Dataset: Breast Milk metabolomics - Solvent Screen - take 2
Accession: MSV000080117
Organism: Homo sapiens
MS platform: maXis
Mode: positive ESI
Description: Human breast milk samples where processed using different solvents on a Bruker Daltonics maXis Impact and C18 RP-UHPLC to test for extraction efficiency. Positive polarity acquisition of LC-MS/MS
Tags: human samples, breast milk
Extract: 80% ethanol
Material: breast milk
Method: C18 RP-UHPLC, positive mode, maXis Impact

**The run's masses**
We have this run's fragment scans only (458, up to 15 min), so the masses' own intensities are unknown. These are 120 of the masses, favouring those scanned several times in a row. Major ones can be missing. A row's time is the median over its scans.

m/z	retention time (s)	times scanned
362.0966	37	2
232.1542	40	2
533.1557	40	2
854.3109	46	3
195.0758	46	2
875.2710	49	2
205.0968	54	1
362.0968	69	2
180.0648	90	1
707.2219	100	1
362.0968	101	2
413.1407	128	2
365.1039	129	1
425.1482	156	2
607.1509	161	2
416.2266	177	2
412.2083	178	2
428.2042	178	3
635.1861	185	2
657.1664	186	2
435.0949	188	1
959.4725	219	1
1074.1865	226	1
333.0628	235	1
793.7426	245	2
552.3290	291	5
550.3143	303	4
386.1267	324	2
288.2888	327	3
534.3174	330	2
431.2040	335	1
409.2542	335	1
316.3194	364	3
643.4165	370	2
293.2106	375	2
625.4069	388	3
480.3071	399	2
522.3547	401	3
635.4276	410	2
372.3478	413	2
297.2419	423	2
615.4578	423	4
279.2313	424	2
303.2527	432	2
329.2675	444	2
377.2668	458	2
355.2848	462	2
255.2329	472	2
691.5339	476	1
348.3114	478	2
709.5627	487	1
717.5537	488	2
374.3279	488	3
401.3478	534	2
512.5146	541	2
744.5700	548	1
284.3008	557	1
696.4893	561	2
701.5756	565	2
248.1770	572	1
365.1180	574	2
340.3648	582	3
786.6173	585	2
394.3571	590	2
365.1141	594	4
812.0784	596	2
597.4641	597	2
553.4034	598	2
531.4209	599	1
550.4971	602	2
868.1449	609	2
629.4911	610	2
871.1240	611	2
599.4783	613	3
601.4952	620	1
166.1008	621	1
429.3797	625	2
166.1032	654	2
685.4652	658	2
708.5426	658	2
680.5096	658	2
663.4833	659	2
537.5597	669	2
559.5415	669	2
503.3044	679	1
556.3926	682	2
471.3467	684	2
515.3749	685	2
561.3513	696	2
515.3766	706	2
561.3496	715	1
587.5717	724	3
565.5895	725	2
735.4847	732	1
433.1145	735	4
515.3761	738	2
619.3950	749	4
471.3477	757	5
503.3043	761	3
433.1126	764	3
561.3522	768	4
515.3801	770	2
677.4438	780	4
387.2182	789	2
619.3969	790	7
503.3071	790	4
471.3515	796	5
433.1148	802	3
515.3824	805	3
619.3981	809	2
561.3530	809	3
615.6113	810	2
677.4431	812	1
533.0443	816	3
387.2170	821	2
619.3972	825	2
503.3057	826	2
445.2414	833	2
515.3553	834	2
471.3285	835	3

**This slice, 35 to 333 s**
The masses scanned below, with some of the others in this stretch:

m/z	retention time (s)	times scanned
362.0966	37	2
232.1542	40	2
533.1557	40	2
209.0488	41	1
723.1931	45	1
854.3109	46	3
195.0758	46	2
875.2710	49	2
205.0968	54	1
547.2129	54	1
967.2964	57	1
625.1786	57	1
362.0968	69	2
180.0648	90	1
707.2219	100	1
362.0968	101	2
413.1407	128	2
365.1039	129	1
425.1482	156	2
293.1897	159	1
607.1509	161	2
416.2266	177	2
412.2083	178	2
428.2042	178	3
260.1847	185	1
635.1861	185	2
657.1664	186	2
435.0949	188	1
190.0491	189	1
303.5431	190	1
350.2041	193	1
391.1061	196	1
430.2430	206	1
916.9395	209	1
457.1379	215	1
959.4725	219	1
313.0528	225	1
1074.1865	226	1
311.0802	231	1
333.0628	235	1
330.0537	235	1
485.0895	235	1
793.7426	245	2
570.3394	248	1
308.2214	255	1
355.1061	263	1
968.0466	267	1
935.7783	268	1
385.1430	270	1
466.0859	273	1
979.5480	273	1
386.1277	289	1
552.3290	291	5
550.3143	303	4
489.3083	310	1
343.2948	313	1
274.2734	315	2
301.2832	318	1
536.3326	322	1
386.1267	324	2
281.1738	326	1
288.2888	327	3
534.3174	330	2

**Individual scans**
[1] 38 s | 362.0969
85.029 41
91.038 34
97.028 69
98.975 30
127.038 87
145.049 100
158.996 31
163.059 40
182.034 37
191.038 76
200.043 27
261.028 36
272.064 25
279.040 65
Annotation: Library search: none. No formula scored well. Neutral losses: C6H10O5 to 200.043, C6H12O6 to 182.034. Small ions: 91.038 C3H7O3+, 85.029 C4H5O2+.

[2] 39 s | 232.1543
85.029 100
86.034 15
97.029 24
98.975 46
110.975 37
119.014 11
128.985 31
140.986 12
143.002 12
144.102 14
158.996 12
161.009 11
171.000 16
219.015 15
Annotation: [M+H]+ of CAR 4:0, C11H21NO4 (rule-based lipid annotation). The spectrum gives chain length, not branching or attachment site.
Peak assignments: 144.102 C7H14NO2+ (C4H8O2 lost) | 97.029 C5H5O2+ | 85.029 C4H5O2+

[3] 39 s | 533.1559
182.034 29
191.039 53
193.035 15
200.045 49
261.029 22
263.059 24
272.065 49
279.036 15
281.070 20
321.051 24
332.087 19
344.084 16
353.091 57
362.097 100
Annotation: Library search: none. No formula scored well. Neutral losses: C6H12O6 to 353.091.

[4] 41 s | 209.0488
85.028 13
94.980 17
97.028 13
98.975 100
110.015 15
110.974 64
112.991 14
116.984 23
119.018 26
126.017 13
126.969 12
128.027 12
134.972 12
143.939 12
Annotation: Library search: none. Candidate ion formulas, none certain: C10H10ClN2O+, score 0.14.

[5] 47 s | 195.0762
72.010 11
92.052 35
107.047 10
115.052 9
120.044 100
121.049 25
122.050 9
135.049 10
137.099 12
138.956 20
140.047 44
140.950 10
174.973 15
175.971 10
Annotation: [M+H]+ of C9H10N2O3; best candidate, uncertain: 4-Aminohippuric acid, Nc1ccc(C(=O)NCC(=O)O)cc1. Confidence 0.58. Likely class: Benzene and substituted derivatives.
Chance of each structure for C9H10N2O3 [M+H]+: 4-Aminohippuric acid, Nc1ccc(C(=O)NCC(=O)O)cc1 0.58 | 4-pyridylacetylglycine, O=C(O)CNC(=O)Cc1ccncc1 0.05 | none of these 0.37
Peak assignments: 120.044 C7H6NO+ (C2H5NO2 lost)

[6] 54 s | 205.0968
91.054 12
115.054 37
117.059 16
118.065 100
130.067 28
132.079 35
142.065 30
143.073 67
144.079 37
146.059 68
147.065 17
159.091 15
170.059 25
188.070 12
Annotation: C11H12N2O2, seen as [M+H]+. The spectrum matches Tryptophan, NC(Cc1c[nH]c2ccccc12)C(=O)O (MSI level 2). Class: Organoheterocyclic compounds / Indoles and derivatives.
Peak assignments: 188.070 C11H10NO2+ (NH3 lost) | 170.059 C11H8NO+ (H2O + NH3 lost) | 159.091 C10H11N2+ tryptophan immonium | 146.059 C9H8NO+ (C2H5NO lost) | 144.079 C10H10N+ (CH3NO2 lost) | 142.065 C10H8N+ (CH5NO2 lost) | 132.079 C9H10N+ (C2H3NO2 lost) | 130.067 C9H8N+ indolylmethyl (quinolinium) | 118.065 C8H8N+ (C3H5NO2 lost) | 115.054 C9H7+ (C2H6N2O2 lost) | 91.054 C7H7+

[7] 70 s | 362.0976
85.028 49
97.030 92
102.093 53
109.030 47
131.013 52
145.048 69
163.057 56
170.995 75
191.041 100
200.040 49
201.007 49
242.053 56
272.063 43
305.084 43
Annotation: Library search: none. No formula scored well. Small ions: 102.093 C5H12NO+.

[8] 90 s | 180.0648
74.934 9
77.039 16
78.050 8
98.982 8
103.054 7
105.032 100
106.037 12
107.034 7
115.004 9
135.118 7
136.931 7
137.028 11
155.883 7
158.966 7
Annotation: Ion formula probably C9H10NO3+. Confidence 0.86.
Peak assignments: 105.032 C7H5O+ (C2H5NO2 lost) | 103.054 C8H7+ (CH3NO3 lost) | 77.039 C6H5+

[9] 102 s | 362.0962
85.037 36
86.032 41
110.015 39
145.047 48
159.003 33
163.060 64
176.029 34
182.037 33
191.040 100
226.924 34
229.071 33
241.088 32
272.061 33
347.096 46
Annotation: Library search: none. No formula scored well.

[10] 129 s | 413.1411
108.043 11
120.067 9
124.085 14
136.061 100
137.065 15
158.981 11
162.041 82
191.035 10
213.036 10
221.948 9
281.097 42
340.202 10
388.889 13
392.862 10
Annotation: [M+H]+ of C15H20N6O8, probably N6-Threonylcarbamoyladenosine, CC(O)C(NC(=O)Nc1ncnc2c1ncn2C1OC(CO)C(O)C1O)C(=O)O. Confidence 0.78. Likely class: Purine nucleosides.
Chance of each structure for C15H20N6O8 [M+H]+: N6-Threonylcarbamoyladenosine, CC(O)C(NC(=O)Nc1ncnc2c1ncn2C1OC(CO)C(O)C1O)C(=O)O 0.78 | CC(O)C(NC(=O)Nc1ncnc2nc[nH]c12)C(=O)OC1OC(CO)C(O)C1O 0.03 | none of these 0.19
Peak assignments: 124.085 C6H10N3+ | 120.067 C4H10NO3+

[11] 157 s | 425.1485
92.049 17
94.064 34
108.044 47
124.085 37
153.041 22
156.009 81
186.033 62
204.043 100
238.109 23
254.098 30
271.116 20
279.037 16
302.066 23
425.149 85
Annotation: Ion formula probably C18H25N4O6S+. Confidence 0.72.
Chance of each structure for C18H24N4O6S [M+H]+: Cc1cc(C)nc(NS(=O)(=O)c2ccc(NC3OC(C)C(O)C(O)C3O)cc2)n1 (in silico) 0.15 | none of these 0.85
Peak assignments: 425.149 C18H25N4O6S+ (precursor) | 124.085 C6H10N3+ | 108.044 C6H6NO+ | 94.064 C6H8N+ | 92.049 C6H6N+

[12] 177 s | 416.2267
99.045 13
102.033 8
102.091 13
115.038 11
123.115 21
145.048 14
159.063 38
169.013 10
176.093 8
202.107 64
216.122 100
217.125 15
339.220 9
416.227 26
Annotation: Ion C20H34NO8+, likely [M+H]+ of C20H33NO8; structure open. Confidence 0.93.
Chance of each structure for C20H33NO8 [M+H]+: COC(=O)CCC(=O)OCCN1C(C)(C)CC(OC(=O)CCC(=O)O)CC1(C)C (in silico) 0.17 | none of these 0.83
Peak assignments: 416.227 C20H34NO8+ (precursor) | 339.220 C19H31O5+ (CH3NO3 lost) | 216.122 C10H18NO4+ | 202.107 C9H16NO4+ | 176.093 C7H14NO4+ | 169.013 C7H5O5+ | 145.048 C6H9O4+ | 115.038 C5H7O3+ | 102.091 C5H12NO+ | 102.033 C7H4N+ | 99.045 C5H7O2+

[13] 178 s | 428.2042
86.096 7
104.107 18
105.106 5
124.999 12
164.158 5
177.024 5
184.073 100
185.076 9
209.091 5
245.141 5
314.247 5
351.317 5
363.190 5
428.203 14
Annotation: A weak lead: LPC 9:1;O2, C17H34NO9P, [M+H]+. A better scan would help confirm this. Confidence 0.64.
Peak assignments: 428.203 C17H35NO9P+ (precursor) | 184.073 C5H15NO4P+ | 124.999 C2H6O4P+ | 104.107 C5H14NO+ | 86.096 C5H12N+

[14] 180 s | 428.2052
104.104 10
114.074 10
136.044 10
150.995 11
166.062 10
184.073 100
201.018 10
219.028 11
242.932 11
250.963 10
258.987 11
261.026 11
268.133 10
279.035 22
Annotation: A weak lead: LPC 9:1;O2, C17H34NO9P, [M+H]+. A better scan would help confirm this. Confidence 0.65.
Peak assignments: 268.133 C10H23NO5P+ | 184.073 C5H15NO4P+ | 166.062 C5H13NO3P+

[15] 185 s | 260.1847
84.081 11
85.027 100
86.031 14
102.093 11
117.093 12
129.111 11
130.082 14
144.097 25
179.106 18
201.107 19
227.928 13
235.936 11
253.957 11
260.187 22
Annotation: Ion formula probably C13H26NO4+.

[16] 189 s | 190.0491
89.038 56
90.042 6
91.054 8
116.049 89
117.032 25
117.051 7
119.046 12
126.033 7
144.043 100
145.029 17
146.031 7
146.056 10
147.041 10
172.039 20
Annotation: Ion C10H8NO3+, likely [M+H]+ of C10H7NO3; structure open. Confidence 0.96.
Peak assignments: 172.039 C10H6NO2+ (H2O lost) | 145.029 C9H5O2+ (CH3NO lost) | 144.043 C9H6NO+ (CH2O2 lost) | 117.032 C8H5O+ (C2H3NO2 lost) | 116.049 C8H6N+ (C2H2O3 lost) | 91.054 C7H7+ (C3HNO3 lost) | 89.038 C7H5+

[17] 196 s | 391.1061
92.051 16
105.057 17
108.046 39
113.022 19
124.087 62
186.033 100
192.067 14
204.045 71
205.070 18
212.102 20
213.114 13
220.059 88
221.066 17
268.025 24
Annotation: Ion C17H19N4O5S+, likely [M+H]+ of C17H18N4O5S; structure open. Confidence 0.90. Likely class: Benzene and substituted derivatives.
Peak assignments: 221.066 C9H9N4O3+ | 220.059 C11H10NO4+ | 212.102 C9H14N3O3+ | 124.087 C6H10N3+ | 113.022 C5H5O3+ | 108.046 C6H6NO+

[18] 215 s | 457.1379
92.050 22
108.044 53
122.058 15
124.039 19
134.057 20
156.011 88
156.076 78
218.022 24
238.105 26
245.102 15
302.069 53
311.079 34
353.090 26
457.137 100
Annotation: Ion C18H25N4O8S+, likely [M+H]+ of C18H24N4O8S; structure open. Confidence 0.96. Likely class: Benzene and substituted derivatives.
Chance of each structure for C18H24N4O8S [M+H]+: COc1cc(NS(=O)(=O)c2ccc(NC3OC(C)C(O)C(O)C3O)cc2)nc(OC)n1 (in silico) 0.22 | none of these 0.78
Peak assignments: 457.137 C18H25N4O8S+ (precursor) | 156.076 C6H10N3O2+ | 156.011 C6H6NO2S+ | 124.039 C6H6NO2+ | 108.044 C6H6NO+ | 92.050 C6H6N+

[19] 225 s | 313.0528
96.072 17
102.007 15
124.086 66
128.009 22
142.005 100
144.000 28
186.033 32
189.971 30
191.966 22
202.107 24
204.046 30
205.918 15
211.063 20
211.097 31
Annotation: Ion C12H14ClN4O2S+, likely [M+H]+ of C12H13ClN4O2S; structure open. Confidence 0.87. Likely class: Benzene and substituted derivatives.
Chance of each structure for C12H13ClN4O2S [M+H]+: Cc1cc(NS(=O)(=O)c2ccc(N)c(Cl)c2)nc(C)n1 (in silico) 0.17 | Cc1ncc(NS(=O)(=O)c2ccc(N)c(Cl)c2)nc1C (in silico) 0.03 | none of these 0.80
Peak assignments: 211.097 C12H11N4+ | 142.005 C6H5ClNO+ | 124.086 C6H10N3+

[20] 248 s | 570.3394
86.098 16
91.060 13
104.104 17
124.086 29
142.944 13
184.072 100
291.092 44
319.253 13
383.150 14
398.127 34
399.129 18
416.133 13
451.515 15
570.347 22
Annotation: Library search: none. No formula scored well. Small ions: 86.098 C5H12N+.

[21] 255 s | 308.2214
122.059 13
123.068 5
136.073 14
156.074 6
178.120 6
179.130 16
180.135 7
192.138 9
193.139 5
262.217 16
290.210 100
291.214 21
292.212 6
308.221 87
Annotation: Ion C18H30NO3+, likely [M+H]+ of C18H29NO3; structure open. Confidence 0.95. Likely class: Pyridines and derivatives.
Chance of each structure for C18H29NO3 [M+H]+: 1-hydroxy-12-(5-hydroxy-6-methylpyridin-2-yl)dodecan-6-one, Cc1nc(CCCCCCC(=O)CCCCCO)ccc1O 0.07 | CCCCCc1nc(CCCCCCCC(=O)O)ccc1O (in silico) 0.06 | none of these 0.87
Peak assignments: 308.221 C18H30NO3+ (precursor) | 290.210 C18H28NO2+ (H2O lost) | 262.217 C17H28NO+ (CH2O2 lost) | 192.138 C12H18NO+ | 122.059 C7H8NO+

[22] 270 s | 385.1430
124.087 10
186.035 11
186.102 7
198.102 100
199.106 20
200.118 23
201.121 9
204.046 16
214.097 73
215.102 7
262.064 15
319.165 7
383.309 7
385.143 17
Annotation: Ion C18H21N6O2S+, likely [M+H]+ of C18H20N6O2S; structure open. Confidence 0.77.
Chance of each structure for C18H20N6O2S [M+H]+: Cc1cc(C)nc(Nc2ccc(S(=O)(=O)Nc3nc(C)cc(C)n3)cc2)n1 (in silico) 0.19 | none of these 0.81
Peak assignments: 385.143 C18H21N6O2S+ (precursor) | 319.165 C18H19N6+ (H2O2S lost) | 262.064 C12H12N3O2S+ | 214.097 C12H12N3O+ | 200.118 C12H14N3+ | 186.102 C11H12N3+ | 124.087 C6H10N3+

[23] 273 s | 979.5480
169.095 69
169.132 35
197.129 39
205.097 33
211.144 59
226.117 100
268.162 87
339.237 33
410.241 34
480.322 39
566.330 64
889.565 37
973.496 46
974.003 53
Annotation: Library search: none. No formula scored well.

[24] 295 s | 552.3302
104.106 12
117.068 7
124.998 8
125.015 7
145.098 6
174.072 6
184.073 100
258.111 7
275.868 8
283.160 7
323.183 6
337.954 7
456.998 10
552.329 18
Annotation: Ion formula C26H51NO9P+; adduct and structure open. Confidence 0.94.
Peak assignments: 552.329 C26H51NO9P+ (precursor) | 184.073 C5H15NO4P+ | 124.998 C2H6O4P+ | 104.106 C5H14NO+

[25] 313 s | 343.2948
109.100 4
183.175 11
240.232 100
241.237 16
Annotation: Formula C19H38N2O3, ion [M+H]+. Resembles Lauramidopropyl betaine (CCCCCCCCCCCC(=O)NCCC[N+](C)(C)CC(=O)[O-]) but not peak for peak; possibly an isomer. The spectrum does not place double bonds or branches. Compound class: Organic acids and derivatives > Carboxylic acids and derivatives.
Peak assignments: 240.232 C15H30NO+ | 183.175 C12H23O+ | 109.100 C8H13+

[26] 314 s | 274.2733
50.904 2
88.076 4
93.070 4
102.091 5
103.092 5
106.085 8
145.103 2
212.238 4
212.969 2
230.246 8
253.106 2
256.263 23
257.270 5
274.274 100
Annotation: Ion formula probably C16H36NO2+. Confidence 0.84.
Chance of each structure: Lauryldiethanolamine, CCCCCCCCCCCCN(CCO)CCO as [M+H]+ 0.28 | Palmitic acid, CCCCCCCCCCCCCCCC(=O)O as [M+NH4]+ 0.13 | none of these 0.59
Peak assignments: 274.274 C16H36NO2+ (precursor) | 256.263 C16H34NO+ (H2O lost) | 230.246 C14H32NO+ (C2H4O lost) | 212.238 C14H30N+ (C2H6O2 lost) | 106.085 C4H12NO2+ | 102.091 C5H12NO+ | 93.070 C7H9+ | 88.076 C4H10NO+

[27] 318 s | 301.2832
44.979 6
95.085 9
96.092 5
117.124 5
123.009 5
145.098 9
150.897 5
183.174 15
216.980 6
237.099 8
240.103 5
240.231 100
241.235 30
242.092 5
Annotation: [M+H]+ of C17H36N2O2; a weak lead is lauramidopropyl dimethylamine oxide, CCCCCCCCCCCC(=O)NCCC[N+](C)(C)[O-] or something close to it. Confidence 0.50.
Chance of each structure: lauramidopropyl dimethylamine oxide, CCCCCCCCCCCC(=O)NCCC[N+](C)(C)[O-] as [M+H]+ 0.40 | 3-(dodecanoylamino)propyl-hydroxy-dimethylazanium, CCCCCCCCCCCC(=O)NCCC[N+](C)(C)O as [M]+ 0.06 | N-[3-(1-hydroxyethylamino)propyl]dodecanamide, CCCCCCCCCCCC(=O)NCCCNC(C)O as [M+H]+ 0.03 | N-[3-(2-hydroxyethylamino)propyl]dodecanamide, CCCCCCCCCCCC(=O)NCCCNCCO as [M+H]+ 0.03 | none of these 0.48
Peak assignments: 240.231 C15H30NO+ (C2H7NO lost) | 183.174 C12H23O+ | 145.098 C6H13N2O2+ | 95.085 C7H11+

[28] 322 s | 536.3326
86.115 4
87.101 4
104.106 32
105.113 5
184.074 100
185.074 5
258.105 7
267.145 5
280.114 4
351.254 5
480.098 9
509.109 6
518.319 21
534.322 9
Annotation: Ion C26H51NO8P+, likely [M+H]+ of C26H50NO8P; structure open. Confidence 0.80. Likely class: Glycerophospholipids.
Peak assignments: 518.319 C26H49NO7P+ (H2O lost) | 351.254 C21H35O4+ | 104.106 C5H14NO+

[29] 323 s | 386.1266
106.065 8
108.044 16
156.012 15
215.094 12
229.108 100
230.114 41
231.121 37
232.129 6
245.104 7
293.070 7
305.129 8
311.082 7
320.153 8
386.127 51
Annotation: Ion C18H20N5O3S+, likely [M+H]+ of C18H19N5O3S; structure open. Confidence 0.95. Likely class: Benzene and substituted derivatives.
Chance of each structure for C18H19N5O3S [M+H]+: Nc1ccc(S(=O)(=O)Nc2nc3ccccc3nc2N2CCOCC2)cc1 0.11 | none of these 0.89
Peak assignments: 386.127 C18H20N5O3S+ (precursor) | 320.153 C18H18N5O+ (H2O2S lost) | 311.082 C17H15N2O2S+ (CH5N3O lost) | 245.104 C12H13N4O2+ | 229.108 C12H13N4O+ | 156.012 C6H6NO2S+ | 108.044 C6H6NO+ | 106.065 C7H8N+

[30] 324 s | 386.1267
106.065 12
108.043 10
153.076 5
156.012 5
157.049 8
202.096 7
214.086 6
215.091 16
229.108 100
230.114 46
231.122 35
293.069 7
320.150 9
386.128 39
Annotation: Ion C18H20N5O3S+, likely [M+H]+ of C18H19N5O3S; structure open. Confidence 0.95. Likely class: Benzene and substituted derivatives.
Chance of each structure for C18H19N5O3S [M+H]+: Nc1ccc(S(=O)(=O)Nc2nc3ccccc3nc2N2CCOCC2)cc1 0.11 | none of these 0.89
Peak assignments: 386.128 C18H20N5O3S+ (precursor) | 320.150 C18H18N5O+ (H2O2S lost) | 229.108 C12H13N4O+ | 214.086 C13H12NO2+ | 202.096 C11H12N3O+ | 156.012 C6H6NO2S+ | 153.076 C6H9N4O+ | 106.065 C7H8N+

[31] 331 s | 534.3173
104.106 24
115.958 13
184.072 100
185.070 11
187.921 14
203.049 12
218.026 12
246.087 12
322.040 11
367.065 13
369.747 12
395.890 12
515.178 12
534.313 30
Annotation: Ion formula probably C26H49NO8P+. A better scan would help confirm this. Confidence 0.78.
Peak assignments: 534.313 C26H49NO8P+ (precursor) | 184.072 C5H15NO4P+ | 104.106 C5H14NO+

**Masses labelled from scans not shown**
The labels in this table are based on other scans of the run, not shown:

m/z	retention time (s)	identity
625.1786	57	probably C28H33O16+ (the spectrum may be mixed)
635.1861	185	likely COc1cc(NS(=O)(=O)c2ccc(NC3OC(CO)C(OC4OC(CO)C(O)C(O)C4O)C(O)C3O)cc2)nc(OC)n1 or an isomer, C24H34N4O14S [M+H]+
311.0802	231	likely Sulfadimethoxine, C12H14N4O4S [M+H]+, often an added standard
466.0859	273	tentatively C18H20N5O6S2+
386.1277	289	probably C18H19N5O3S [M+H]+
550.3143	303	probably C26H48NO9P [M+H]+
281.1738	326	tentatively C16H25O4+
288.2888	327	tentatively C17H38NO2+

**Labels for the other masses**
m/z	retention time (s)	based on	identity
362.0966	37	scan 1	unknown
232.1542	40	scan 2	CAR 4:0, C11H21NO4 [M+H]+
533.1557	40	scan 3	unknown
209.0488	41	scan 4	unknown
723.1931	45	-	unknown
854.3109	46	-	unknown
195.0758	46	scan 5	tentatively 4-Aminohippuric acid, C9H10N2O3 [M+H]+
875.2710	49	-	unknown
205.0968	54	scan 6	putatively Tryptophan, C11H12N2O2 [M+H]+
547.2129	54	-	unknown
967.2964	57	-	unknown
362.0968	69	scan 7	unknown
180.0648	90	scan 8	tentatively C9H10NO3+
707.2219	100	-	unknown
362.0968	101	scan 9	unknown
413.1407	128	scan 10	likely N6-Threonylcarbamoyladenosine, C15H20N6O8 [M+H]+
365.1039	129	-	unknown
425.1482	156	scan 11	tentatively C18H25N4O6S+
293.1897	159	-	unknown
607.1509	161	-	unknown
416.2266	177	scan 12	probably C20H33NO8 [M+H]+
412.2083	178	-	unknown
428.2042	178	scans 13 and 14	tentatively LPC 9:1;O2, C17H34NO9P [M+H]+
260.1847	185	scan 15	tentatively C13H26NO4+
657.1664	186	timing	probably [M+Na]+ of the molecule that gives 635.1861 (C24H34N4O14S)
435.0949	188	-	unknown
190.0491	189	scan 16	probably C10H7NO3 [M+H]+
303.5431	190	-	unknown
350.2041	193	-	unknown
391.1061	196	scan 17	probably C17H18N4O5S [M+H]+
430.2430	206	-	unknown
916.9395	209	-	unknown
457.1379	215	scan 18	probably C18H24N4O8S [M+H]+
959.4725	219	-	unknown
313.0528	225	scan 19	probably C12H13ClN4O2S [M+H]+
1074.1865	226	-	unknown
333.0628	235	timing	probably [M+Na]+ of the molecule that gives 311.0802 (likely Sulfadimethoxine), often an added standard
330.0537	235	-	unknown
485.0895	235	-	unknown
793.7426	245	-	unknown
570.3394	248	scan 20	unknown
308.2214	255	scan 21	probably C18H29NO3 [M+H]+
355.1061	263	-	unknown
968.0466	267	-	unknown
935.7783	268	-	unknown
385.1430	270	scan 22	probably C18H20N6O2S [M+H]+
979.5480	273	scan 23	unknown
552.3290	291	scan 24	C26H51NO9P+
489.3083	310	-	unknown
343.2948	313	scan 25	tentatively Lauramidopropyl betaine or an isomer, C19H38N2O3 [M+H]+, usually a lab contaminant
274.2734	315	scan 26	tentatively C16H36NO2+
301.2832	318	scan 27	tentatively lauramidopropyl dimethylamine oxide or an isomer, C17H36N2O2 [M+H]+, usually a lab contaminant
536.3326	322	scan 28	probably C26H50NO8P [M+H]+
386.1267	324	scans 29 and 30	probably C18H19N5O3S [M+H]+
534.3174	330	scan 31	tentatively C26H49NO8P+

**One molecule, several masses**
- At 185 s, 2 masses probably come from one molecule, likely COc1cc(NS(=O)(=O)c2ccc(NC3OC(CO)C(OC4OC(CO)C(O)C(O)C4O)C(O)C3O)cc2)nc(OC)n1 or an isomer (C24H34N4O14S): 635.1861 [M+H]+ and 657.1664 [M+Na]+.
- At 231 s, 2 masses probably come from one molecule, likely Sulfadimethoxine (C12H14N4O4S), often an added standard: 311.0802 [M+H]+ and 333.0628 [M+Na]+.